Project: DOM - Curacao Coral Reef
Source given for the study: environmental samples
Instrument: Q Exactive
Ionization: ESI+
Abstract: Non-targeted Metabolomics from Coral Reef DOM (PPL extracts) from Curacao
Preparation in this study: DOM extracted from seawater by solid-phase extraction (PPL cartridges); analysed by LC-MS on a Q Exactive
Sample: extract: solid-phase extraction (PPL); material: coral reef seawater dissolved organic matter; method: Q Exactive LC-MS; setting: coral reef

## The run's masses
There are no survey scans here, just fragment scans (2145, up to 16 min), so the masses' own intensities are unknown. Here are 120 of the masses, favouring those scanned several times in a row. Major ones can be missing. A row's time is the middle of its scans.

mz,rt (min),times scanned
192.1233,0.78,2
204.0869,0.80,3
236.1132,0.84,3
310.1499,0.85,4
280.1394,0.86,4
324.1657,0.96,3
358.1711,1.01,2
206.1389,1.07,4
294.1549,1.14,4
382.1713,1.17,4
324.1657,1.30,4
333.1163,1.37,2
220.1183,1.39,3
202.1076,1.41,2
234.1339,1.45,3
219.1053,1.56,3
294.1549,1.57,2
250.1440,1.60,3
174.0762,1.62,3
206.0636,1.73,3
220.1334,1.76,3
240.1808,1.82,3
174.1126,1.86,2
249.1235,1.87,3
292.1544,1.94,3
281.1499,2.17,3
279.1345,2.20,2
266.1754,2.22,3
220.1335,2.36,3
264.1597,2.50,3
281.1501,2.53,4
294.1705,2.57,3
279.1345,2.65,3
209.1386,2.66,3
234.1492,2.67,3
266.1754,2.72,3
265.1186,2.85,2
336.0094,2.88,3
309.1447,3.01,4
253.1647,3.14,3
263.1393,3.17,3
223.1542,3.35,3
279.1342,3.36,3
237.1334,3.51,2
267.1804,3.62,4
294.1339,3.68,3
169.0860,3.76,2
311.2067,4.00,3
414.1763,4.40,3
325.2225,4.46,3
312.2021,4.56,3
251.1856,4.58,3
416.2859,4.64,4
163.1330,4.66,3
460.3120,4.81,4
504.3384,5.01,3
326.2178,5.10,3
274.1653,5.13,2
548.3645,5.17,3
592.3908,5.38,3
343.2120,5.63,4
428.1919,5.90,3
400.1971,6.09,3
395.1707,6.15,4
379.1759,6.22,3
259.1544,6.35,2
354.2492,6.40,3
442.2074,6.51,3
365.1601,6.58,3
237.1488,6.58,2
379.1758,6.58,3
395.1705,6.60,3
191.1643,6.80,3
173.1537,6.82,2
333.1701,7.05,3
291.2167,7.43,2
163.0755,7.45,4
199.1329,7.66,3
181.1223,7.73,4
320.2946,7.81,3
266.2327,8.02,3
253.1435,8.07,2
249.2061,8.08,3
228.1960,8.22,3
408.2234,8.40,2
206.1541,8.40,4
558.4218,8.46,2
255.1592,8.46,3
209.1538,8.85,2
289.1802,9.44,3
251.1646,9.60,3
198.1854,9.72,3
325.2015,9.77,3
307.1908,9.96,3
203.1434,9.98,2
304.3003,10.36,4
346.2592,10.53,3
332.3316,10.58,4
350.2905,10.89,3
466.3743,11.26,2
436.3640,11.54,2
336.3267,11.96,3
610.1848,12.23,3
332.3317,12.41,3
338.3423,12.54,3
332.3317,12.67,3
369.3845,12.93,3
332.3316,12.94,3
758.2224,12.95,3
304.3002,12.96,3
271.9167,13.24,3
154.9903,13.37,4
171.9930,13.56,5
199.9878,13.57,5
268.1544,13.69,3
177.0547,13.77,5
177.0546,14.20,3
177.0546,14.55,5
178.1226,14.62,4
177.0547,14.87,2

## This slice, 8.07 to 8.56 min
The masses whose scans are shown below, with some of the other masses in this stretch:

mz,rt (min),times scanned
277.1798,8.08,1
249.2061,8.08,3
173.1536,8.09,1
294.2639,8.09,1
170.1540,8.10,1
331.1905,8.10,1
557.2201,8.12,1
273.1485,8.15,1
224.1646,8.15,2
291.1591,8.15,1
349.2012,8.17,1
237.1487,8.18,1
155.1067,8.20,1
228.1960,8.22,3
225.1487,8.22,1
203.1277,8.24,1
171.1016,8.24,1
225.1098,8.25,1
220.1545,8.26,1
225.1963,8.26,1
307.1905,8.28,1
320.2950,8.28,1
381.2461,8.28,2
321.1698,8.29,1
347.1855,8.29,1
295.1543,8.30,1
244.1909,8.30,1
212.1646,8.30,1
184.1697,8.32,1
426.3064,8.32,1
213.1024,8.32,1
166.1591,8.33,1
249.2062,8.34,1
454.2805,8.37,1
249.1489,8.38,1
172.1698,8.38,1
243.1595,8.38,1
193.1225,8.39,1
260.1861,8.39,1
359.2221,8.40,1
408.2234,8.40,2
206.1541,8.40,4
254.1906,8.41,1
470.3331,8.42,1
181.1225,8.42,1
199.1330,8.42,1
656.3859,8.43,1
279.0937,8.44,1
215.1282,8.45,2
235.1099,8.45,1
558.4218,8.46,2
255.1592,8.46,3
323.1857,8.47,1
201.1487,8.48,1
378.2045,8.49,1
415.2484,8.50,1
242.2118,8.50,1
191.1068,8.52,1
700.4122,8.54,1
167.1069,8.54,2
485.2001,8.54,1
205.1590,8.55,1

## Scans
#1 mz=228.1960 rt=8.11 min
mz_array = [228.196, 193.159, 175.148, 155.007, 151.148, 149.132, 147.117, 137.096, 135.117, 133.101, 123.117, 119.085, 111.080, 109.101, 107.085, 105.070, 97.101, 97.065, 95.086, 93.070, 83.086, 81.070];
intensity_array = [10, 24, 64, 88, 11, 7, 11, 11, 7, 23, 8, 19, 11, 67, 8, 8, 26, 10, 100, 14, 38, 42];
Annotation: Composition C13H26NO2+; not identified further. (p = 1.00). Class: Fatty Acyls.
Fragment ions: 228.196 = precursor; 193.159 = C13H21O+ (H2O + NH3 lost); 175.148 = C13H19+ (2 H2O + NH3 lost); 151.148 = C11H19+ (C2H7NO2 lost); 149.132 = C11H17+; 147.117 = C11H15+; 135.117 = C10H15+; 133.101 = C10H13+; 123.117 = C9H15+; 119.085 = C9H11+; 111.080 = C7H11O+; 109.101 = C8H13+; 107.085 = C8H11+; 105.070 = C8H9+; 97.101 = C7H13+; 97.065 = C6H9O+; 95.086 = C7H11+; 93.070 = C7H9+; 83.086 = C6H11+; 81.070 = C6H9+

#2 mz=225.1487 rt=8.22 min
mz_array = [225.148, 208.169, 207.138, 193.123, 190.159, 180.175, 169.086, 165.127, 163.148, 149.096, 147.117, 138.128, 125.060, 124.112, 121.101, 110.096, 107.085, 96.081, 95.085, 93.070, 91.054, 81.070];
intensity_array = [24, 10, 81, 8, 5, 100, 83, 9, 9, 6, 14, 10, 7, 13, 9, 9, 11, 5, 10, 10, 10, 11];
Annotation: Likely formula C13H20O3 ([M+H]+, ion C13H21O3+). (p = 0.91).
Fragment ions: 225.148 = precursor; 207.138 = C13H19O2+ (H2O lost); 193.123 = C12H17O2+ (CH4O lost); 169.086 = C9H13O3+ (C4H8 lost); 165.127 = C11H17O+ (C2H4O2 lost); 163.148 = C12H19+ (CH2O3 lost); 149.096 = C10H13O+ (C3H8O2 lost); 147.117 = C11H15+ (C2H6O3 lost); 125.060 = C7H9O2+; 121.101 = C9H13+; 107.085 = C8H11+; 95.085 = C7H11+; 93.070 = C7H9+; 91.054 = C7H7+; 81.070 = C6H9+

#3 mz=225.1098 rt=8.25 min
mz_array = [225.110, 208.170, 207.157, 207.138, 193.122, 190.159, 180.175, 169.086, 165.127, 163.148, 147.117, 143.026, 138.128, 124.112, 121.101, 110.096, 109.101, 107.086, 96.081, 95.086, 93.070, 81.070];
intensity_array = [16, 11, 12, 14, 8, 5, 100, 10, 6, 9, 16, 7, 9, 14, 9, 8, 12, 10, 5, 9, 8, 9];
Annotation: Likely formula C10H18O4 ([M+Na]+, ion C10H18NaO4+). Much of the strong signal is not assigned to this ion.

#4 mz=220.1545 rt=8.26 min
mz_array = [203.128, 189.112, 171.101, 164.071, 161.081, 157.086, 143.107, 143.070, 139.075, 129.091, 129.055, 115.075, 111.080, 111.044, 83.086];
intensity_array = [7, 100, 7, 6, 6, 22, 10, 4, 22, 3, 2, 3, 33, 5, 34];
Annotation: Comes out with scan 3, and together they fit one molecule, C10H18O4, as [M+Na]+ there and [M+NH4]+ here. So this ion is probably C10H22NO4+.
Fragment ions: 203.128 = C10H19O4+ (NH3 lost); 189.112 = C9H17O4+ (CH5N lost); 171.101 = C9H15O3+; 161.081 = C7H13O4+ (C3H9N lost); 157.086 = C8H13O3+; 143.107 = C8H15O2+ (C2H7NO2 lost); 143.070 = C7H11O3+; 139.075 = C8H11O2+; 111.080 = C7H11O+; 111.044 = C6H7O2+; 83.086 = C6H11+
Ranked candidates for C10H18O4 [M+NH4]+: Dimethyl suberate, COC(=O)CCCCCCC(=O)OC 0.43; COC(=O)CCCCCCCC(=O)O 0.04; Sebacic acid, O=C(O)CCCCCCCCC(=O)O 0.03; something else 0.50

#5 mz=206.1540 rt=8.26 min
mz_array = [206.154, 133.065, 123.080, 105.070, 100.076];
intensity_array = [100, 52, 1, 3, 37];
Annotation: Likely formula C13H19NO ([M+H]+, ion C13H20NO+). (p = 0.99). Class: Benzene and substituted derivatives.
Fragment ions: 206.154 = precursor; 133.065 = C9H9O+ (C4H11N lost); 105.070 = C8H9+; 100.076 = C5H10NO+

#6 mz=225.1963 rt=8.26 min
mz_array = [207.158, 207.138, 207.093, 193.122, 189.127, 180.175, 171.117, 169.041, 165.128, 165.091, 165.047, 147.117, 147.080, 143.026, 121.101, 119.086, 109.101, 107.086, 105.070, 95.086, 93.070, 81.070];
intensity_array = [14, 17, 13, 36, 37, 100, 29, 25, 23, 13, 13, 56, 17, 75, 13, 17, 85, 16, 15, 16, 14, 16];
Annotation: Composition C13H25N2O+; not identified further. A better scan would help confirm this. (p = 0.96).
Fragment ions: 180.175 = C12H22N+ (CH3NO lost); 165.128 = C11H17O+ (C2H8N2 lost); 147.117 = C11H15+; 121.101 = C9H13+; 119.086 = C9H11+; 109.101 = C8H13+; 107.086 = C8H11+; 105.070 = C8H9+; 95.086 = C7H11+; 93.070 = C7H9+; 81.070 = C6H9+

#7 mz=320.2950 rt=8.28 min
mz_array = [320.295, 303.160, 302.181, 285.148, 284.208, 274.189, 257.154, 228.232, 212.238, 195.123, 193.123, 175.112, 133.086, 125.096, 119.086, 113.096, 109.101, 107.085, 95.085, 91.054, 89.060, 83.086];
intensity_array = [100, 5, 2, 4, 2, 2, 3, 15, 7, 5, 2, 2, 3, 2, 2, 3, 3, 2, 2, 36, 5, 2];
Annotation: Likely formula C21H38NO ([M]+, ion C21H38NO+). (p = 0.71). Class: Benzene and substituted derivatives. A better scan would help confirm this.
Fragment ions: 320.295 = precursor; 228.232 = C14H30NO+ (C7H8 lost); 212.238 = C14H30N+; 175.112 = C12H15O+; 125.096 = C8H13O+; 119.086 = C9H11+; 113.096 = C7H13O+; 109.101 = C8H13+; 107.085 = C8H11+; 95.085 = C7H11+; 91.054 = C7H7+; 83.086 = C6H11+
Ranked candidates for C21H38NO [M]+: benzyl-(2-hydroxydodecyl)-dimethylazanium, CCCCCCCCCCC(O)C[N+](C)(C)Cc1ccccc1 0.26; something else 0.74

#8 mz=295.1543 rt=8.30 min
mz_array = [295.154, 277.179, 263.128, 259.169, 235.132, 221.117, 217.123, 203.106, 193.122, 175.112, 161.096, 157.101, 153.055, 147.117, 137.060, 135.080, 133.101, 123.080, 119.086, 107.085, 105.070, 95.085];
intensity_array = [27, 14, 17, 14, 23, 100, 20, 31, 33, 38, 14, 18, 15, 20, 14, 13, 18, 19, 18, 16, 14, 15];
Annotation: Composition C16H23O5+; not identified further. (p = 0.99).
Fragment ions: 295.154 = precursor; 263.128 = C15H19O4+ (CH4O lost); 235.132 = C14H19O3+ (C2H4O2 lost); 221.117 = C13H17O3+ (C3H6O2 lost); 217.123 = C14H17O2+ (C2H6O3 lost); 203.106 = C13H15O2+ (C3H8O3 lost); 193.122 = C12H17O2+; 175.112 = C12H15O+; 161.096 = C11H13O+; 157.101 = C12H13+; 153.055 = C8H9O3+; 147.117 = C11H15+; 137.060 = C8H9O2+; 135.080 = C9H11O+; 133.101 = C10H13+; 123.080 = C8H11O+; 119.086 = C9H11+; 107.085 = C8H11+; 105.070 = C8H9+; 95.085 = C7H11+

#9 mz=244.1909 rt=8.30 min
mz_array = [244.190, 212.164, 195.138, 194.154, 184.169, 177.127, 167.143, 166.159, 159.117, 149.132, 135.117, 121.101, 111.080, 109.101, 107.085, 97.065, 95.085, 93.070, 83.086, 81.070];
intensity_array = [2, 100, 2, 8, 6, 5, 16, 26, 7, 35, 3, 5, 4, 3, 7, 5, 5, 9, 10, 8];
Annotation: Likely formula C13H25NO3 ([M+H]+, ion C13H26NO3+). (p = 1.00). Class: Fatty Acyls.
Fragment ions: 244.190 = precursor; 212.164 = C12H22NO2+ (CH4O lost); 194.154 = C12H20NO+; 184.169 = C11H22NO+ (C2H4O2 lost); 177.127 = C12H17O+; 167.143 = C11H19O+ (C2H7NO2 lost); 166.159 = C11H20N+ (C2H6O3 lost); 159.117 = C12H15+; 149.132 = C11H17+; 121.101 = C9H13+; 111.080 = C7H11O+; 107.085 = C8H11+; 97.065 = C6H9O+; 95.085 = C7H11+; 93.070 = C7H9+; 83.086 = C6H11+; 81.070 = C6H9+

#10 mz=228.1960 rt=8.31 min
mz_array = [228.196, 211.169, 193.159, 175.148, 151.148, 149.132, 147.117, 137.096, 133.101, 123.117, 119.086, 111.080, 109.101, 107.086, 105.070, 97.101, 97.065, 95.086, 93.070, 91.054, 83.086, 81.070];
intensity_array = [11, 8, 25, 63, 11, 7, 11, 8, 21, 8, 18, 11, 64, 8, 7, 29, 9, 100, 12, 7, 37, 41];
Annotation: Composition C13H26NO2+; not identified further. (p = 1.00). Class: Fatty Acyls.
Fragment ions: 228.196 = precursor; 211.169 = C13H23O2+ (NH3 lost); 193.159 = C13H21O+ (H2O + NH3 lost); 175.148 = C13H19+ (2 H2O + NH3 lost); 151.148 = C11H19+ (C2H7NO2 lost); 149.132 = C11H17+; 147.117 = C11H15+; 133.101 = C10H13+; 123.117 = C9H15+; 119.086 = C9H11+; 111.080 = C7H11O+; 109.101 = C8H13+; 107.086 = C8H11+; 105.070 = C8H9+; 97.101 = C7H13+; 97.065 = C6H9O+; 95.086 = C7H11+; 93.070 = C7H9+; 91.054 = C7H7+; 83.086 = C6H11+; 81.070 = C6H9+

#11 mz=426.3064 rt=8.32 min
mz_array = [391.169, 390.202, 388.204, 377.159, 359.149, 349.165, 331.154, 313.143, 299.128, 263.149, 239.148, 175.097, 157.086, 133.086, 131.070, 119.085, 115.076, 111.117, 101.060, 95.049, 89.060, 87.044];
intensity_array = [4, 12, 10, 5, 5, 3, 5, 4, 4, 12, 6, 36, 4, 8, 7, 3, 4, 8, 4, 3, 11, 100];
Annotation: Likely formula C20H40O8 ([M+NH4]+, ion C20H44NO8+). (p = 0.93).
Fragment ions: 239.148 = C10H23O6+; 175.097 = C8H15O4+; 133.086 = C6H13O3+; 131.070 = C6H11O3+; 111.117 = C8H15+; 89.060 = C4H9O2+; 87.044 = C4H7O2+

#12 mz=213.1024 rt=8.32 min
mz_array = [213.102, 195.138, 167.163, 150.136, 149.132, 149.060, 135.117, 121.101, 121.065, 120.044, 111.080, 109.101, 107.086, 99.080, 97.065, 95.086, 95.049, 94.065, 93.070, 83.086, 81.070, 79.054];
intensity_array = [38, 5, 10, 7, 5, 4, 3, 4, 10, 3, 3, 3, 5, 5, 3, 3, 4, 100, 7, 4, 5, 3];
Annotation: C13H12N2O, seen as [M+H]+; assigned to 1,3-Diphenylurea, O=C(Nc1ccccc1)Nc1ccccc1. (p = 0.96).
Fragment ions: 213.102 = precursor; 121.065 = C8H9O+ (C5H4N2 lost); 94.065 = C6H8N+ (piece *Nc1ccccc1); 93.070 = C7H9+; 81.070 = C6H9+
Ranked candidates for C13H12N2O [M+H]+: 1,3-Diphenylurea, O=C(Nc1ccccc1)Nc1ccccc1 0.96; something else 0.04

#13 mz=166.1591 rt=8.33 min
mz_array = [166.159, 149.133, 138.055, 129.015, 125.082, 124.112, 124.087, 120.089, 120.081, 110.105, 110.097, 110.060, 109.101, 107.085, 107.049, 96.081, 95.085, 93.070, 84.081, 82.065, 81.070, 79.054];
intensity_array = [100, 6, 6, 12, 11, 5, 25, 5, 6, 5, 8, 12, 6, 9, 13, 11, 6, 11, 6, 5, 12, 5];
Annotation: Tentative composition C11H20N+. May be an in-source fragment.

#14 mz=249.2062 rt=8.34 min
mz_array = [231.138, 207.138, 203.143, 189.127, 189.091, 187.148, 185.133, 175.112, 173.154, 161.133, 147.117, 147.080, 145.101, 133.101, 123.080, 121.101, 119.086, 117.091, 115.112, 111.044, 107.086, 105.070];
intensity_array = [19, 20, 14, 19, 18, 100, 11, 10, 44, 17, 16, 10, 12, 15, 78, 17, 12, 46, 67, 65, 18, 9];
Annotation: Likely formula C13H28O4 ([M+H]+, ion C13H29O4+). (p = 0.75).
Fragment ions: 173.154 = C10H21O2+ (C3H8O2 lost); 161.133 = C12H17+; 147.117 = C11H15+; 133.101 = C10H13+; 123.080 = C8H11O+; 121.101 = C9H13+; 119.086 = C9H11+; 117.091 = C6H13O2+; 115.112 = C7H15O+; 107.086 = C8H11+; 105.070 = C8H9+

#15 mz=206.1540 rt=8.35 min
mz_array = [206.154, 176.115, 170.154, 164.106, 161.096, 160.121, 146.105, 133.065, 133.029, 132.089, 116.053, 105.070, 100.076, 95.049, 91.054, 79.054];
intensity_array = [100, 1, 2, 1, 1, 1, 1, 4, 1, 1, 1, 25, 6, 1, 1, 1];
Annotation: Likely formula C13H19NO ([M+H]+, ion C13H20NO+). (p = 0.94).
Fragment ions: 206.154 = precursor; 133.065 = C9H9O+ (C4H11N lost); 105.070 = C8H9+; 100.076 = C5H10NO+

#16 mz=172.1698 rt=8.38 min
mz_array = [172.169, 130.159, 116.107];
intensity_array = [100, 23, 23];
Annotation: Likely formula C10H21NO ([M+H]+, ion C10H22NO+). (p = 0.99). Class: Carboxylic acids and derivatives.
Fragment ions: 172.169 = precursor; 130.159 = C8H20N+ (C2H2O lost); 116.107 = C6H14NO+ (C4H8 lost)
Ranked candidates for C10H21NO [M+H]+: N,N-Dibutylacetamide, CCCCN(CCCC)C(C)=O 0.39; something else 0.61

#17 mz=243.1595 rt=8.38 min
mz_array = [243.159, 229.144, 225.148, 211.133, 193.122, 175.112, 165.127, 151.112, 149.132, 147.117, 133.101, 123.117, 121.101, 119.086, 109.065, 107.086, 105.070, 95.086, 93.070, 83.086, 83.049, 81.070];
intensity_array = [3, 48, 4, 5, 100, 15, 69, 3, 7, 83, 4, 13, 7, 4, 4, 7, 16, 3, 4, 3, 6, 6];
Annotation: Composition C13H23O4+; not identified further. (p = 1.00).
Fragment ions: 243.159 = precursor; 229.144 = C12H21O4+ (CH2 lost); 211.133 = C12H19O3+ (CH4O lost); 193.122 = C12H17O2+; 175.112 = C12H15O+; 165.127 = C11H17O+ (C2H6O3 lost); 149.132 = C11H17+ (C2H6O4 lost); 147.117 = C11H15+; 123.117 = C9H15+; 121.101 = C9H13+; 119.086 = C9H11+; 109.065 = C7H9O+; 107.086 = C8H11+; 105.070 = C8H9+; 93.070 = C7H9+; 83.049 = C5H7O+; 81.070 = C6H9+

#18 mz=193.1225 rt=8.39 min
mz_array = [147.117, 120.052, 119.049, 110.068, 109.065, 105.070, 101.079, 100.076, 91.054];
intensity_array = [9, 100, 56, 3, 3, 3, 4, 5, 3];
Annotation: Composition C12H17O2+; not identified further.

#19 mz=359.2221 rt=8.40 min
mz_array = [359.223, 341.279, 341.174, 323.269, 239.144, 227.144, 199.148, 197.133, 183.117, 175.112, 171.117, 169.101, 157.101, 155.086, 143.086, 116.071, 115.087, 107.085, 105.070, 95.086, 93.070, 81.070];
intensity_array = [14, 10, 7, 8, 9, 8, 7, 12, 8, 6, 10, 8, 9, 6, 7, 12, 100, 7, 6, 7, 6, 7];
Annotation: Composition C22H31O4+; not identified further. Much of the strong signal is not assigned to this ion.

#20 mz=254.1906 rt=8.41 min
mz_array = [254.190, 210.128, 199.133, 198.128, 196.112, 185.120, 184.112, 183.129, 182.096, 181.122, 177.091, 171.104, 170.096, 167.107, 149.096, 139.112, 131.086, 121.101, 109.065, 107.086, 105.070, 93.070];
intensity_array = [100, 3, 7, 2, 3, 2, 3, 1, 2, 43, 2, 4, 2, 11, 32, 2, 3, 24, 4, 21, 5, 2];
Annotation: Low-mass fragments fit 131.086 C10H11+, 121.101 C9H13+, 107.086 C8H11+, 105.070 C8H9+, 93.070 C7H9+.

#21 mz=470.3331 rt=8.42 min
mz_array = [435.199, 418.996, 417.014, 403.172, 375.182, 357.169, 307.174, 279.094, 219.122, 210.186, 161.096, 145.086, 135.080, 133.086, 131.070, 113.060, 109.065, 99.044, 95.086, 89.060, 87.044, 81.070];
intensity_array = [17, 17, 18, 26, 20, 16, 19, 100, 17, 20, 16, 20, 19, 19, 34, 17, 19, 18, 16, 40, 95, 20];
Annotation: Low-mass fragments fit 145.086 C7H13O3+, 135.080 C9H11O+, 133.086 C6H13O3+, 131.070 C6H11O3+, 113.060 C6H9O2+, 109.065 C7H9O+, 99.044 C5H7O2+, 95.086 C7H11+, 89.060 C4H9O2+, 87.044 C4H7O2+, 81.070 C6H9+. Commonly read as 133.086 (polyethylene glycol unit), 89.060 (polyethylene glycol unit), though other structures fit.

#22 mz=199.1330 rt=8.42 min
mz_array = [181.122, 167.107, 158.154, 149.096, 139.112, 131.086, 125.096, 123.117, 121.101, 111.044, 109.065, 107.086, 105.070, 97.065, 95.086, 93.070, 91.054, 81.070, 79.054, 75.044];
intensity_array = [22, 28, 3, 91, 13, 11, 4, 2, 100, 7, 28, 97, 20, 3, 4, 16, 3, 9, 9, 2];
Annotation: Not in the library, but it fragments like Methyl jasmonate (CCC=CCC1C(=O)CCC1CC(=O)OC) offset by -26.0157 = -C2H2. 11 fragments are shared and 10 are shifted. That gives C11H18O3 ([M+H]+). Treat the relationship as a lead only.
Fragment ions: 181.122 = C11H17O2+ (H2O lost); 167.107 = C10H15O2+ (CH4O lost); 149.096 = C10H13O+; 139.112 = C9H15O+ (C2H4O2 lost); 131.086 = C10H11+; 125.096 = C8H13O+ (C3H6O2 lost); 123.117 = C9H15+ (C2H4O3 lost); 121.101 = C9H13+ (C2H6O3 lost); 111.044 = C6H7O2+ (C5H12O lost); 109.065 = C7H9O+ (C4H10O2 lost); 107.086 = C8H11+ (C3H8O3 lost); 105.070 = C8H9+; 97.065 = C6H9O+; 95.086 = C7H11+; 93.070 = C7H9+; 91.054 = C7H7+; 81.070 = C6H9+; 79.054 = C6H7+

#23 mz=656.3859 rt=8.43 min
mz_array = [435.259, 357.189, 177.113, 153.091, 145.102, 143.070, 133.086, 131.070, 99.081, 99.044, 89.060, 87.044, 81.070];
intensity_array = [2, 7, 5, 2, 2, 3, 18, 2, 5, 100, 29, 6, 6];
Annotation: Likely formula C30H54O14 ([M+NH4]+, ion C30H58NO14+). (p = 0.97). Class: Carboxylic acids and derivatives.
Fragment ions: 177.113 = C8H17O4+; 133.086 = C6H13O3+; 99.081 = C6H11O+; 99.044 = C5H7O2+; 89.060 = C4H9O2+; 87.044 = C4H7O2+; 81.070 = C6H9+

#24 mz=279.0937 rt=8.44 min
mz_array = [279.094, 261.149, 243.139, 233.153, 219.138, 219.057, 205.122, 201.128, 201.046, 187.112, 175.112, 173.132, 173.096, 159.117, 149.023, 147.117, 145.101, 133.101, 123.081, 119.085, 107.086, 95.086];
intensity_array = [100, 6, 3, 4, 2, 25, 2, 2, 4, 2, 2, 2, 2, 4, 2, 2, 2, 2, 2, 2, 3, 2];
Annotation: Tentative composition C18H16OP+.

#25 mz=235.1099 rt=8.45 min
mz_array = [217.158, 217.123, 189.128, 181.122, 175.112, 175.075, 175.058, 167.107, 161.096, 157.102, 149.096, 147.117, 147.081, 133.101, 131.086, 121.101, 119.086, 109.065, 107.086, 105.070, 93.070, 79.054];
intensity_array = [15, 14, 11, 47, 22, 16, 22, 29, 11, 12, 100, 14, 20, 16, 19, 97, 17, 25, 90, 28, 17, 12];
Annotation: Tentative composition C11H20ClO3+. (p = 0.53).
Fragment ions: 181.122 = C11H17O2+; 167.107 = C10H15O2+; 149.096 = C10H13O+; 147.117 = C11H15+; 133.101 = C10H13+; 131.086 = C10H11+; 121.101 = C9H13+; 119.086 = C9H11+; 109.065 = C7H9O+; 107.086 = C8H11+; 105.070 = C8H9+; 93.070 = C7H9+; 79.054 = C6H7+

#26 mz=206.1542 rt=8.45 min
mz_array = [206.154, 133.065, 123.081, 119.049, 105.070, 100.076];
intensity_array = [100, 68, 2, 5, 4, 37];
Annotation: Likely formula C13H19NO ([M+H]+, ion C13H20NO+). (p = 0.99). Class: Benzene and substituted derivatives.
Fragment ions: 206.154 = precursor; 133.065 = C9H9O+ (C4H11N lost); 119.049 = C8H7O+ (C5H13N lost); 105.070 = C8H9+; 100.076 = C5H10NO+

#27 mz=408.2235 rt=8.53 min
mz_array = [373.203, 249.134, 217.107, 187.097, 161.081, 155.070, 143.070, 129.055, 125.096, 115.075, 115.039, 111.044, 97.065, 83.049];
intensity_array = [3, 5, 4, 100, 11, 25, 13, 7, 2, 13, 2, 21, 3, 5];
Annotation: Likely formula C18H30O9 ([M+NH4]+, ion C18H34NO9+). (p = 0.98). Class: Carboxylic acids and derivatives.
Fragment ions: 249.134 = C11H21O6+; 217.107 = C10H17O5+; 187.097 = C9H15O4+; 161.081 = C7H13O4+; 155.070 = C8H11O3+; 143.070 = C7H11O3+; 129.055 = C6H9O3+; 115.075 = C6H11O2+; 111.044 = C6H7O2+; 83.049 = C5H7O+
Ranked candidates for C18H30O9 [M+NH4]+: COC(=O)CCCCC(=O)OCCOCCOC(=O)CCCCC(=O)OC (in silico) 0.16; CCCC(C(=O)OC)C(=O)OCCOCCOC(=O)C(CCC)C(=O)OC 0.05; COC(=O)C(C(=O)OCCOCCOC(=O)C(C(=O)OC)C(C)C)C(C)C 0.05; something else 0.74

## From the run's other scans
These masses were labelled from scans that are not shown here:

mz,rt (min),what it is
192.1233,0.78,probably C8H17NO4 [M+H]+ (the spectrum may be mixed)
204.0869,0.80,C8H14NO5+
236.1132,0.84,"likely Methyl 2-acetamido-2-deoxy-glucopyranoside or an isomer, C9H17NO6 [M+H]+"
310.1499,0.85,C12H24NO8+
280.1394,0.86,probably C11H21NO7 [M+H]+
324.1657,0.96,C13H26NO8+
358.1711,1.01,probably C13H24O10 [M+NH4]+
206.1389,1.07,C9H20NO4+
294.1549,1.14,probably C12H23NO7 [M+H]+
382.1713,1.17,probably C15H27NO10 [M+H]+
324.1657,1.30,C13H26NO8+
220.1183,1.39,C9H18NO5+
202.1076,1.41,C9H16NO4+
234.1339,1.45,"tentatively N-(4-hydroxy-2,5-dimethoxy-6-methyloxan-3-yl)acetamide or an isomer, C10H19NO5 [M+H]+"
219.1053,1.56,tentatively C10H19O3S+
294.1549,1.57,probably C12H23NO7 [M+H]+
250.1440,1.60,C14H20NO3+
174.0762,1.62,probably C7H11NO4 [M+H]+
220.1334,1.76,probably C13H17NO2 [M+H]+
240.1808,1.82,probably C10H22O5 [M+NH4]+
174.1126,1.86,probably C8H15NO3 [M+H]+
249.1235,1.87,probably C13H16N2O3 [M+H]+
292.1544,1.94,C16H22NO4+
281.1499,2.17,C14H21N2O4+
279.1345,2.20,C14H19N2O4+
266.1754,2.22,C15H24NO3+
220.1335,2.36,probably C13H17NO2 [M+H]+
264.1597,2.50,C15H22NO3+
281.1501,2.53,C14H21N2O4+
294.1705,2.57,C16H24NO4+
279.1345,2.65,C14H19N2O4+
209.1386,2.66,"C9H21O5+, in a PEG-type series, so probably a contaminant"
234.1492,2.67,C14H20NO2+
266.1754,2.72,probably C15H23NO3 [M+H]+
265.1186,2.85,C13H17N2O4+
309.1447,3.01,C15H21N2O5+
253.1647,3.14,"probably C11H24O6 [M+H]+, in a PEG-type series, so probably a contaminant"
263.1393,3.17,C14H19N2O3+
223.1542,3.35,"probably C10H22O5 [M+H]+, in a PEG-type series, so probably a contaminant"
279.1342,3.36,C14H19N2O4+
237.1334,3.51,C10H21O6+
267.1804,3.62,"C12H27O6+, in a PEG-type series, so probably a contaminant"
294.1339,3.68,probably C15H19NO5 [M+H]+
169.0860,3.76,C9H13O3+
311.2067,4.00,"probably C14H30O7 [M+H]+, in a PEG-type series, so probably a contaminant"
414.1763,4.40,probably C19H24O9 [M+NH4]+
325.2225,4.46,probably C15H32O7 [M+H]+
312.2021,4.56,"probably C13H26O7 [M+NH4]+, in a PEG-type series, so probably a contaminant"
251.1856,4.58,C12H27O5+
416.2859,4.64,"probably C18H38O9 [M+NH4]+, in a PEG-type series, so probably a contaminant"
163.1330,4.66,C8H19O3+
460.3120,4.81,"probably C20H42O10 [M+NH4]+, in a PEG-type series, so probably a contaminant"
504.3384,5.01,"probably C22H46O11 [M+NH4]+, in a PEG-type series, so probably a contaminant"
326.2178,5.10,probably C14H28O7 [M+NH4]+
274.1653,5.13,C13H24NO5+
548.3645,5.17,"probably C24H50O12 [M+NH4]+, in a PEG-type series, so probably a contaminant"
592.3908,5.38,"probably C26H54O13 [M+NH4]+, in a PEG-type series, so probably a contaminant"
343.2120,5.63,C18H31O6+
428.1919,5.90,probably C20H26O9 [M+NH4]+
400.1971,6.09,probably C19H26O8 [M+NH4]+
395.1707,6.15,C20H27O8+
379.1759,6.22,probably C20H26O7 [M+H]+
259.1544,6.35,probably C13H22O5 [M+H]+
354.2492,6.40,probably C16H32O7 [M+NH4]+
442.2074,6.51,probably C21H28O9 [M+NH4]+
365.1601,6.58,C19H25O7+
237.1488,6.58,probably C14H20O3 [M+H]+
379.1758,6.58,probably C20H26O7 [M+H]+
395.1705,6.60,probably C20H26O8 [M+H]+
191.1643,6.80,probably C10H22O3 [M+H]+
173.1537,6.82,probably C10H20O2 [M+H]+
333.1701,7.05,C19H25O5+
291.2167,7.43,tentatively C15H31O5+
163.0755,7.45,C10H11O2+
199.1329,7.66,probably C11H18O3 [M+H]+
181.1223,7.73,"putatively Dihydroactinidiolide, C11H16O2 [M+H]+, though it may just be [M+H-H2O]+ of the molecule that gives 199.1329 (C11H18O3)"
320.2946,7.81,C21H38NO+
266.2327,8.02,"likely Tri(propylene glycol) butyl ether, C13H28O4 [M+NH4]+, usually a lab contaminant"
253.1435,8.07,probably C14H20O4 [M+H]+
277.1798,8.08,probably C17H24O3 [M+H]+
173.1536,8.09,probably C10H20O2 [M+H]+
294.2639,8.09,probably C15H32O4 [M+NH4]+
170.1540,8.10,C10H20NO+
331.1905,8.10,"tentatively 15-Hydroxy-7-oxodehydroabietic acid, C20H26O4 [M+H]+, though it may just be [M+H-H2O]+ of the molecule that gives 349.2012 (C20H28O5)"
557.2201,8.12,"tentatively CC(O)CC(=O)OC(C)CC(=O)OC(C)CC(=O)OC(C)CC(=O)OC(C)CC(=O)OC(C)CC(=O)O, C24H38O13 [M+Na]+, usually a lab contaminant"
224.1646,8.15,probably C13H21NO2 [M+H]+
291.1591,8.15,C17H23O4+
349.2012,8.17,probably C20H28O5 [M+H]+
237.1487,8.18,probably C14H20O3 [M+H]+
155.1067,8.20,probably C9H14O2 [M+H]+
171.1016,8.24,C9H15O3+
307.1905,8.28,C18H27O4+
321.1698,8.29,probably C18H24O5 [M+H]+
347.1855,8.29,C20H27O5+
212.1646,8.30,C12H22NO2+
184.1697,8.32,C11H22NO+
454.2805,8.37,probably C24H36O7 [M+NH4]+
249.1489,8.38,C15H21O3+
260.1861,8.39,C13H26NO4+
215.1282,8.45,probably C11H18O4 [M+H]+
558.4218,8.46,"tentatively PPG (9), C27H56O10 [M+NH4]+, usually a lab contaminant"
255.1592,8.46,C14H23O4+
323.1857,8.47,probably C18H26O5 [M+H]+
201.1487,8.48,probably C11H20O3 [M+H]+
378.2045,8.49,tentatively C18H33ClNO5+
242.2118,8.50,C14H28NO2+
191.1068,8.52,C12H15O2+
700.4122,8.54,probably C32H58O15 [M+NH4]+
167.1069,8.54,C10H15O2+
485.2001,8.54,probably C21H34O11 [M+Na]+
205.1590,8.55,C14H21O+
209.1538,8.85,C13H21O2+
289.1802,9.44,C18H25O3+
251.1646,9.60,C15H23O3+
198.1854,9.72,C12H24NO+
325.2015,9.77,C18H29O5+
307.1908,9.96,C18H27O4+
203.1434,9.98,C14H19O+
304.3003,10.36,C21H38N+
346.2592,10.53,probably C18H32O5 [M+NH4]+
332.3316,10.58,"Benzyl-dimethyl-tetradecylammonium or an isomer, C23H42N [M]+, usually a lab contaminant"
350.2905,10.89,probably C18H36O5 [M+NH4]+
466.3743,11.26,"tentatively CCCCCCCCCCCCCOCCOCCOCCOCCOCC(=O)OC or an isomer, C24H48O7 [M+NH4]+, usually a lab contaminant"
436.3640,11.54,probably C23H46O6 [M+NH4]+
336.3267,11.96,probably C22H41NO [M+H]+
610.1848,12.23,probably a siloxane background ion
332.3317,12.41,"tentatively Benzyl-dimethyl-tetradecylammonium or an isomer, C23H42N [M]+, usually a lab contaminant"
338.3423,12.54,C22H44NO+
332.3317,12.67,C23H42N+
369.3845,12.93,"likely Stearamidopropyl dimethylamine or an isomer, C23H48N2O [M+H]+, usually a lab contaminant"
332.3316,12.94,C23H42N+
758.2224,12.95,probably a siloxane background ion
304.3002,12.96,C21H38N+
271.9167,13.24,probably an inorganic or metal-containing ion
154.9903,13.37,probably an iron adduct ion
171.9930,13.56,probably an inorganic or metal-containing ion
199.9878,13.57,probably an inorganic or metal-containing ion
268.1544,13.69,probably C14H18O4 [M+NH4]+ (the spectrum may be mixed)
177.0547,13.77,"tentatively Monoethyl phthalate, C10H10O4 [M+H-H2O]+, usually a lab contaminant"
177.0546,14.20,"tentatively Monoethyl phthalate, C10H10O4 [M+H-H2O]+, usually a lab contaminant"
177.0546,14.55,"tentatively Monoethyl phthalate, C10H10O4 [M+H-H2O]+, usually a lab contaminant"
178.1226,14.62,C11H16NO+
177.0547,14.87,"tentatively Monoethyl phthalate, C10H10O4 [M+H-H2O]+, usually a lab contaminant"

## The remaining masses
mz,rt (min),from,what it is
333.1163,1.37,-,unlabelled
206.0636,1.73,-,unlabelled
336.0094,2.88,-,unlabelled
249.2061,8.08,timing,"probably [M+H]+ of the molecule that gives 266.2327 (likely Tri(propylene glycol) butyl ether), usually a lab contaminant"
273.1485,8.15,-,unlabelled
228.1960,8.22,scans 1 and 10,C13H26NO2+
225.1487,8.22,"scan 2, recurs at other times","probably C13H20O3 [M+H]+ (perhaps background, or a peak's tail)"
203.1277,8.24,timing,probably [M+H]+ of the molecule that gives 220.1545 (C10H18O4)
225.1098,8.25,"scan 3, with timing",probably [M+Na]+ of the molecule that gives 220.1545 (C10H18O4)
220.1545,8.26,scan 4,probably C10H18O4 [M+NH4]+
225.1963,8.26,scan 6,probably C13H25N2O+
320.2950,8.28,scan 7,probably C21H38NO [M]+
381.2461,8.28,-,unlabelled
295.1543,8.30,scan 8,C16H23O5+
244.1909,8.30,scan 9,probably C13H25NO3 [M+H]+
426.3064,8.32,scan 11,probably C20H40O8 [M+NH4]+
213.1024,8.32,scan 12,"1,3-Diphenylurea, C13H12N2O [M+H]+, usually a lab contaminant"
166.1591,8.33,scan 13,tentatively C11H20N+
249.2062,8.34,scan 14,probably C13H28O4 [M+H]+
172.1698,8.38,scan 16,probably C10H21NO [M+H]+
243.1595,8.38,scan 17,C13H23O4+
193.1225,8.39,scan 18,probably C12H17O2+
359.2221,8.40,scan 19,probably C22H31O4+ (the spectrum may be mixed)
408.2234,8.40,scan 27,probably C18H30O9 [M+NH4]+
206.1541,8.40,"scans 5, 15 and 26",probably C13H19NO [M+H]+
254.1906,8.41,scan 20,unlabelled
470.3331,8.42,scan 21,unlabelled
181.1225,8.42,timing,probably [M+H-H2O]+ of the molecule that gives 199.1330 (C11H18O3)
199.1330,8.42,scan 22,probably C11H18O3 [M+H]+
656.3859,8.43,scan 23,probably C30H54O14 [M+NH4]+
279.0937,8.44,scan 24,tentatively C18H16OP+
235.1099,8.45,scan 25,tentatively C11H20ClO3+
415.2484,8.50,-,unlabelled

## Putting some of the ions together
- At 8.02 min, 2 masses probably come from one molecule, likely Tri(propylene glycol) butyl ether (C13H28O4), usually a lab contaminant: 266.2327 [M+NH4]+ and 249.2061 [M+H]+.
- At 8.26 min, 3 masses probably come from one molecule, C10H18O4: 220.1545 [M+NH4]+, 203.1277 [M+H]+ and 225.1098 [M+Na]+.
- At 8.42 min, 2 masses probably come from one molecule, C11H18O3: 199.1330 [M+H]+ and 181.1225 [M+H-H2O]+.